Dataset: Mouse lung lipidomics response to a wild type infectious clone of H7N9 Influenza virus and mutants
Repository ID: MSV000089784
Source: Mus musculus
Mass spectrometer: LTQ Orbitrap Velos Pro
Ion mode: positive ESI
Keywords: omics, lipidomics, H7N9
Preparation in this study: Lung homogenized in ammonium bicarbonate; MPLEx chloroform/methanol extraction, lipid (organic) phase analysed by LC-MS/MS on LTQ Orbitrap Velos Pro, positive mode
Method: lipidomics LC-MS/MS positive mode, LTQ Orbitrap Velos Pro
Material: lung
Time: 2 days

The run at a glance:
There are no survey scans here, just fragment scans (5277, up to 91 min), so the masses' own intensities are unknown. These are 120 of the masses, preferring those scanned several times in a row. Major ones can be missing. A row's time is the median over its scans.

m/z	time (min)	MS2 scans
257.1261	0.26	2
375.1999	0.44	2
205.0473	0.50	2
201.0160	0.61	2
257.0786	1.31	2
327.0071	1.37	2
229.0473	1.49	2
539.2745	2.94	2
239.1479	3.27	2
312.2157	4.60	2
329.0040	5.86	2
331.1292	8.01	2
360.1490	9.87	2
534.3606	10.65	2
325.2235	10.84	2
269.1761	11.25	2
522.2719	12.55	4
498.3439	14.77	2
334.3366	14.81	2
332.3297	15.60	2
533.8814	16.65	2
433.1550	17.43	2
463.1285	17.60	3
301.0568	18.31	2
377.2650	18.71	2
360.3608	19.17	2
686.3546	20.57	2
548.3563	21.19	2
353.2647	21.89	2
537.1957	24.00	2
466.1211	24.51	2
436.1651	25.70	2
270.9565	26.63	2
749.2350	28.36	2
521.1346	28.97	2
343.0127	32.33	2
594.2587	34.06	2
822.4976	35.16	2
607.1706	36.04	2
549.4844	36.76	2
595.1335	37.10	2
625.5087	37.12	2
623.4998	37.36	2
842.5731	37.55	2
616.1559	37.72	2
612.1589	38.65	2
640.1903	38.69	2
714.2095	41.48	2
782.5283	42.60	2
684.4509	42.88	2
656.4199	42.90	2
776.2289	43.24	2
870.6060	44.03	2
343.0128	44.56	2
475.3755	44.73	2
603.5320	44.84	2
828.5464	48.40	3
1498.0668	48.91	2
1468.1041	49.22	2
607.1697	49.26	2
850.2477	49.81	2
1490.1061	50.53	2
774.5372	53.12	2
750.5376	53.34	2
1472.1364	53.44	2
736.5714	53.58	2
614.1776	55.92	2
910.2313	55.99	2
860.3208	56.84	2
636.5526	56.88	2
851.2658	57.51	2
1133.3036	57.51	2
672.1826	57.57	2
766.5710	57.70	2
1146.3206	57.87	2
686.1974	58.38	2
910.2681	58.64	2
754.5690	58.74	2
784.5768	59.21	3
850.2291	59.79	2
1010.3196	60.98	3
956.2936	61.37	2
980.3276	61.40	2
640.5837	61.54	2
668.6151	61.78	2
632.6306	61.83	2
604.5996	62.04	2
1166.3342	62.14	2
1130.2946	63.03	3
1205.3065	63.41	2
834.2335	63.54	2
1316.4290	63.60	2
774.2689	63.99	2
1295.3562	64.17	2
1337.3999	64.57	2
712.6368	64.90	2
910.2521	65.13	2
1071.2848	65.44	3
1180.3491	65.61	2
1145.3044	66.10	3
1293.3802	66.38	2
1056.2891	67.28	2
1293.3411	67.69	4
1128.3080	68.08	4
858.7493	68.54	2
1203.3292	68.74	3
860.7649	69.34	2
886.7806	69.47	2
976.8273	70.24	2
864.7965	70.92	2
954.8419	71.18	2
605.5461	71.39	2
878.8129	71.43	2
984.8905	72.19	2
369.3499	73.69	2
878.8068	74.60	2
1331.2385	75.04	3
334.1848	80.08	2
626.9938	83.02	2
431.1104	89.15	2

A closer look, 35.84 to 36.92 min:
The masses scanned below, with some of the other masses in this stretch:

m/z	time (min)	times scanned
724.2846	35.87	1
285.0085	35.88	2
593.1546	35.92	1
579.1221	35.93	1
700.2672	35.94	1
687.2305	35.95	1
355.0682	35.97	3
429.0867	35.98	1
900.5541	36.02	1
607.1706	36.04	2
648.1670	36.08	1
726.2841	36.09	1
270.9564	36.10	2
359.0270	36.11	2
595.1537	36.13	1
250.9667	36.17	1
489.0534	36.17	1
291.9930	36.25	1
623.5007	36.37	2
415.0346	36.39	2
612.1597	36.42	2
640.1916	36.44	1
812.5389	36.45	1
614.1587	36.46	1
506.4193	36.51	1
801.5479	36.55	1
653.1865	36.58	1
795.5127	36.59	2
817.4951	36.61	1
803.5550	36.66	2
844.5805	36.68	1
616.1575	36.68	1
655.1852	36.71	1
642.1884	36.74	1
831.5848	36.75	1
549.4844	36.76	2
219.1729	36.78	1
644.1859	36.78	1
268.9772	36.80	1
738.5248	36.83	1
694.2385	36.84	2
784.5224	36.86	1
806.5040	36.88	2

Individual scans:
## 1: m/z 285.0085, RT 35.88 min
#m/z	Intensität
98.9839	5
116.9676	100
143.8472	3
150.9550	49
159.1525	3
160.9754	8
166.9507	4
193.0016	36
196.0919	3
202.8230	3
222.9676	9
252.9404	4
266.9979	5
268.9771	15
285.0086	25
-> Reads as inorganic or metal-containing ion.

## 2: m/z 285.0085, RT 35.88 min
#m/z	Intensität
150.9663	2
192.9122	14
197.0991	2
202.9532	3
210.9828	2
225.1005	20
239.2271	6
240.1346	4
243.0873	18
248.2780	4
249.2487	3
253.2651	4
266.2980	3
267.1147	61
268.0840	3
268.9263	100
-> Reads as inorganic or metal-containing ion. A better scan would help confirm this.

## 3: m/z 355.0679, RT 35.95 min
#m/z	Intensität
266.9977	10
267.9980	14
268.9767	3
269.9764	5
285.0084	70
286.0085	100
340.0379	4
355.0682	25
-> Reads as siloxane background ion. A better scan would help confirm this.

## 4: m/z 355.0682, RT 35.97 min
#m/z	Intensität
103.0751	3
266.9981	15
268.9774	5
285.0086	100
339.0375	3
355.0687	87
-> Reads as siloxane background ion.

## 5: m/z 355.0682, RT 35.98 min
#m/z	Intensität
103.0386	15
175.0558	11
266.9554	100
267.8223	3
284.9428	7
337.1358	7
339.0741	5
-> Reads as siloxane background ion. A better scan would help confirm this.

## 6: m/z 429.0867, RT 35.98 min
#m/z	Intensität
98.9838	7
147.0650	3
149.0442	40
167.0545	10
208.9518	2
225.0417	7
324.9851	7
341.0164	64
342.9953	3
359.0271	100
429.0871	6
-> Reads as siloxane background ion.

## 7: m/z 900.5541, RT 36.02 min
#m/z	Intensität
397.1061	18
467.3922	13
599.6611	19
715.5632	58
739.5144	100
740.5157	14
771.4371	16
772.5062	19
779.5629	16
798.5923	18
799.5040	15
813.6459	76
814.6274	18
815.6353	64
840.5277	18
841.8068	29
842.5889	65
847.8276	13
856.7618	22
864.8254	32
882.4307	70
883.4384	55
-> Best ion formula, uncertain: C47H83NO13P+. This ion alone may not settle the call. Much of the strong signal is not assigned to this ion.

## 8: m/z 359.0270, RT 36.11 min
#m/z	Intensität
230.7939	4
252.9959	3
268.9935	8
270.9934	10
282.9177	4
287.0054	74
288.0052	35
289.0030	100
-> Tentative formulas, best first: C11H11N4O8S+, score 0.32. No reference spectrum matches.

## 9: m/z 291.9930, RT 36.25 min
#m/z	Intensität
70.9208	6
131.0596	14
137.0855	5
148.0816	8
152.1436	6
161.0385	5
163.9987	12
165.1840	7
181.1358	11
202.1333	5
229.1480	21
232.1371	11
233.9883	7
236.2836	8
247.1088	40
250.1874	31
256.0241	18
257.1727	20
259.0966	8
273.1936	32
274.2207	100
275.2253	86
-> No confident formula. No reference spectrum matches.

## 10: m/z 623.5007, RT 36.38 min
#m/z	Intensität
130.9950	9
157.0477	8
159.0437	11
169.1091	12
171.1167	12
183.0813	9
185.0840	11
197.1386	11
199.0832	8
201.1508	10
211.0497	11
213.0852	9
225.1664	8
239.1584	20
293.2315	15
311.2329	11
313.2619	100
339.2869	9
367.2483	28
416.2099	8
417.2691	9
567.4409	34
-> Ion formula C41H67O4+; adduct and structure open. A better scan would help confirm this. Much of the strong signal is not assigned to this ion.

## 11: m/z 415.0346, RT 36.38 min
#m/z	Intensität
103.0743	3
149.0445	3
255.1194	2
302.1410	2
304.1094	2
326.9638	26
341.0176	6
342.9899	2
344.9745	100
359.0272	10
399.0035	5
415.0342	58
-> Reads as inorganic or metal-containing ion.

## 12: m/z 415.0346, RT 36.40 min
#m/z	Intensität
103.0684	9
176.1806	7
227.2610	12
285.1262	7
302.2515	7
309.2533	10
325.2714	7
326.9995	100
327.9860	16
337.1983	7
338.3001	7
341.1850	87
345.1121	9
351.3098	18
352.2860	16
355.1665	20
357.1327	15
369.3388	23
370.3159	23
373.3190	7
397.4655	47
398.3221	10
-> Reads as inorganic or metal-containing ion. A better scan would help confirm this.

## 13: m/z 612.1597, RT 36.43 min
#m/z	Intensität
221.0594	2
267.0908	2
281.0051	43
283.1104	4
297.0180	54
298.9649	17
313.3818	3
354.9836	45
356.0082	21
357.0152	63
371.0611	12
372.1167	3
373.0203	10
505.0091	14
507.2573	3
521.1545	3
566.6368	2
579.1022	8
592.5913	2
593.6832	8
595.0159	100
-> Reads as siloxane background ion. A better scan would help confirm this.

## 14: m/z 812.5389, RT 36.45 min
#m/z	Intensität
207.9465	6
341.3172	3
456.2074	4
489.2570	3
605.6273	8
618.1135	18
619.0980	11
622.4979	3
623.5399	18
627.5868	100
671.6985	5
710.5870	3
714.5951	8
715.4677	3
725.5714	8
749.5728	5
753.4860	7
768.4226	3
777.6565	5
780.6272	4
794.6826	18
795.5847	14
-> Best ion formula, uncertain: C44H79NO10P+.

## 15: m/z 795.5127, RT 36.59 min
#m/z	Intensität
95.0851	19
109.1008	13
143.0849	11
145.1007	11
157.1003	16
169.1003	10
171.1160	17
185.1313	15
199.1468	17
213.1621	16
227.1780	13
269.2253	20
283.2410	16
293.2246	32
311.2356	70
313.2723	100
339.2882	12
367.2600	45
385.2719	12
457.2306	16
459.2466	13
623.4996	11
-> Ion C44H76O10P+, likely [M+H-H2O]+ of C44H77O11P; structure open.
Annotated peaks:
  95.0851 C7H11+
  109.1008 C8H13+
  143.0849 C11H11+
  145.1007 C11H13+
  157.1003 C12H13+
  169.1003 C13H13+
  171.1160 C13H15+
  185.1313 C14H17+
  199.1468 C15H19+
  213.1621 C16H21+
  227.1780 C17H23+
  269.2253 C20H29+
  283.2410 C21H31+
  311.2356 C22H31O+
  313.2723 C19H37O3+
  339.2882 C21H39O3+
  457.2306 C23H38O7P+
  459.2466 C23H40O7P+

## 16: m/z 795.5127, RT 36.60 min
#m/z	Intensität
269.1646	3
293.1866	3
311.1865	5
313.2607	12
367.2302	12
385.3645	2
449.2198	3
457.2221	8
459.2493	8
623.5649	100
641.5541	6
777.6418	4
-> Ion C44H76O10P+, likely [M+H-H2O]+ of C44H77O11P; structure open. Class: Glycerophospholipids. A better scan would help confirm this.
Annotated peaks:
  459.2493 C23H40O7P+

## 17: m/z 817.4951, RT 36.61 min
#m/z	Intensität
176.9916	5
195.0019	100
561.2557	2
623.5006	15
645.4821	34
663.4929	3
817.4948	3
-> Best ion formula, uncertain: C44H75NaO10P+.
Annotated peaks:
  176.9916 C3H7NaO5P+
  195.0019 C3H9NaO6P+
  817.4948 C44H75NaO10P+ (precursor)

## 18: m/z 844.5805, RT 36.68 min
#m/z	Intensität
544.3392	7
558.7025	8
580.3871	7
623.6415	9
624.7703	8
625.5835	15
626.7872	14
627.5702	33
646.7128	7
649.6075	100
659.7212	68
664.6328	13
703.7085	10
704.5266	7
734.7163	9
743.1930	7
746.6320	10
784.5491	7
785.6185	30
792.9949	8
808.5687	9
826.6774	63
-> Best ion formula, uncertain: C49H83NO8P+.

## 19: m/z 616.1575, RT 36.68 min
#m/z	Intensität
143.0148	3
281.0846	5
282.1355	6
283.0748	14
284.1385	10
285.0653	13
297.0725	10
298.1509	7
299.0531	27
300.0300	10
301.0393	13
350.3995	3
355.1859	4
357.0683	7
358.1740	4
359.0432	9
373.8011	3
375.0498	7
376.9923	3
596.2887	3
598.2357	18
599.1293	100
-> Tentative formulas, best first: C22H29F3N3O14+, score 0.14. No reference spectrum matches.

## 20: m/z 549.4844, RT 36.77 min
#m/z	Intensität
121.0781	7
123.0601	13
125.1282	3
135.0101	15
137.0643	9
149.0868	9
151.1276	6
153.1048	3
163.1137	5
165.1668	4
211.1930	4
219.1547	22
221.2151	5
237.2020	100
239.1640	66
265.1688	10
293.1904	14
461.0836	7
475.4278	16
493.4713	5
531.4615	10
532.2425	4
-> Ion formula C35H65O4+; adduct and structure open. A better scan would help confirm this.

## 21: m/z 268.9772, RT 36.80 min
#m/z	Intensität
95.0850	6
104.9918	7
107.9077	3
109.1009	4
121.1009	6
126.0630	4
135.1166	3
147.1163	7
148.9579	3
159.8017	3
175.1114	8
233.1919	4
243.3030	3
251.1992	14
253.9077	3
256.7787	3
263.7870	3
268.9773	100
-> No confident formula. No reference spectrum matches.

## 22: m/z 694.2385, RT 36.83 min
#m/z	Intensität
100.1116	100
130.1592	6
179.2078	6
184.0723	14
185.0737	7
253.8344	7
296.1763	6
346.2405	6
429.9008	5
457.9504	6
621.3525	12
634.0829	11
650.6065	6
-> Low-mass fragments fit 130.1592 C8H20N+, 100.1116 C6H14N+. No confident formula. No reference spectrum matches.

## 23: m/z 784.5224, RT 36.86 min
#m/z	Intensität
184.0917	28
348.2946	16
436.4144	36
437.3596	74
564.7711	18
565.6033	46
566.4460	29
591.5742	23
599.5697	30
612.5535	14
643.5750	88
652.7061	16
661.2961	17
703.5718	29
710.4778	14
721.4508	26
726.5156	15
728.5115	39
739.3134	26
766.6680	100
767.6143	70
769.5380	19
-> Best ion formula, uncertain: C48H70N3O6+. This ion alone may not settle the call. Much of the strong signal is not assigned to this ion.

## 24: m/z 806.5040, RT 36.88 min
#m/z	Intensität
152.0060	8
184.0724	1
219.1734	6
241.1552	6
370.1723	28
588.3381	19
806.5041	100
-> Tentatively CC(C)Cc1cc(Cn2c(=O)n(Cc3cc(CC(C)C)c(O)c(C(C)(C)C)c3)c(=O)n(Cc3cc(CC(C)C)c(O)c(C(C)(C)C)c3)c2=O)cc(C(C)(C)C)c1O or a related isomer (C48H69N3O6, [M+Na]+).
Annotated peaks:
  152.0060 C3H3N3NaO3+
  219.1734 C15H23O+
  370.1723 C18H25N3NaO4+
  806.5041 C48H69N3NaO6+ (precursor)

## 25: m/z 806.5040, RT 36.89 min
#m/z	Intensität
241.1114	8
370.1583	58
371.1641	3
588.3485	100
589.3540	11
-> Ion C48H69N3NaO6+, likely [M+Na]+ of C48H69N3O6; structure open. A better scan would help confirm this.
Annotated peaks:
  370.1583 C28H20N+
  588.3485 C34H49N2NaO5+•

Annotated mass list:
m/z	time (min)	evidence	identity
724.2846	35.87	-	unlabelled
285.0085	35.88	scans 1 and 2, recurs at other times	probably an inorganic or metal-containing ion (perhaps background, or a peak's tail)
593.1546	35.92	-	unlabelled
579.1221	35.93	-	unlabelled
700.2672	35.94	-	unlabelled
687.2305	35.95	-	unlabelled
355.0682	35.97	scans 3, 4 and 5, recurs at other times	probably a siloxane background ion (perhaps background, or a peak's tail)
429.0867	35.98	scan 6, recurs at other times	probably a siloxane background ion (perhaps background, or a peak's tail)
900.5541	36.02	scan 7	tentatively C47H83NO13P+ (the spectrum may be mixed)
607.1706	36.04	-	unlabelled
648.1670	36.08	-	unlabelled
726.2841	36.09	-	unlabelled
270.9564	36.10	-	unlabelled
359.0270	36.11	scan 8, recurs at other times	unlabelled (perhaps background, or a peak's tail)
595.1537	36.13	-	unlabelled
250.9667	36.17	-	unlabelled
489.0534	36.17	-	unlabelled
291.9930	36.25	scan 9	unlabelled
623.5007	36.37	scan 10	probably C41H67O4+ (the spectrum may be mixed)
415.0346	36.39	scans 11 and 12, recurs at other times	probably an inorganic or metal-containing ion (perhaps background, or a peak's tail)
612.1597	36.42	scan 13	probably a siloxane background ion
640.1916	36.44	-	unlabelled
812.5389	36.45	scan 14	tentatively C44H79NO10P+
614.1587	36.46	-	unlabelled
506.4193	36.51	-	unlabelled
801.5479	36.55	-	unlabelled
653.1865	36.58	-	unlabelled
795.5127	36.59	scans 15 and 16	probably C44H77O11P [M+H-H2O]+
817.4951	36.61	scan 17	tentatively C44H75NaO10P+
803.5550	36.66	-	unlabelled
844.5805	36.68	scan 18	tentatively C49H83NO8P+
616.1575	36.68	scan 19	unlabelled
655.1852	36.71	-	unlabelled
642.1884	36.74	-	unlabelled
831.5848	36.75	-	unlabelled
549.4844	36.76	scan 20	probably C35H65O4+
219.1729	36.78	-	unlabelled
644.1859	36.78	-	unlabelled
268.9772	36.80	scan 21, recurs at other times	unlabelled (perhaps background, or a peak's tail)
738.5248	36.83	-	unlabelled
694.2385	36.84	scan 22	unlabelled
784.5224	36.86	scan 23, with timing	probably [M+H]+ of the molecule that gives 806.5040 (C48H69N3O6), usually a lab contaminant
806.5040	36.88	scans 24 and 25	tentatively CC(C)Cc1cc(Cn2c(=O)n(Cc3cc(CC(C)C)c(O)c(C(C)(C)C)c3)c(=O)n(Cc3cc(CC(C)C)c(O)c(C(C)(C)C)c3)c2=O)cc(C(C)(C)C)c1O or an isomer, C48H69N3O6 [M+Na]+, usually a lab contaminant

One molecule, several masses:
- At 36.88 min, 2 masses probably come from one molecule, tentatively CC(C)Cc1cc(Cn2c(=O)n(Cc3cc(CC(C)C)c(O)c(C(C)(C)C)c3)c(=O)n(Cc3cc(CC(C)C)c(O)c(C(C)(C)C)c3)c2=O)cc(C(C)(C)C)c1O or an isomer (C48H69N3O6), usually a lab contaminant: 806.5040 [M+Na]+ and 784.5224 [M+H]+.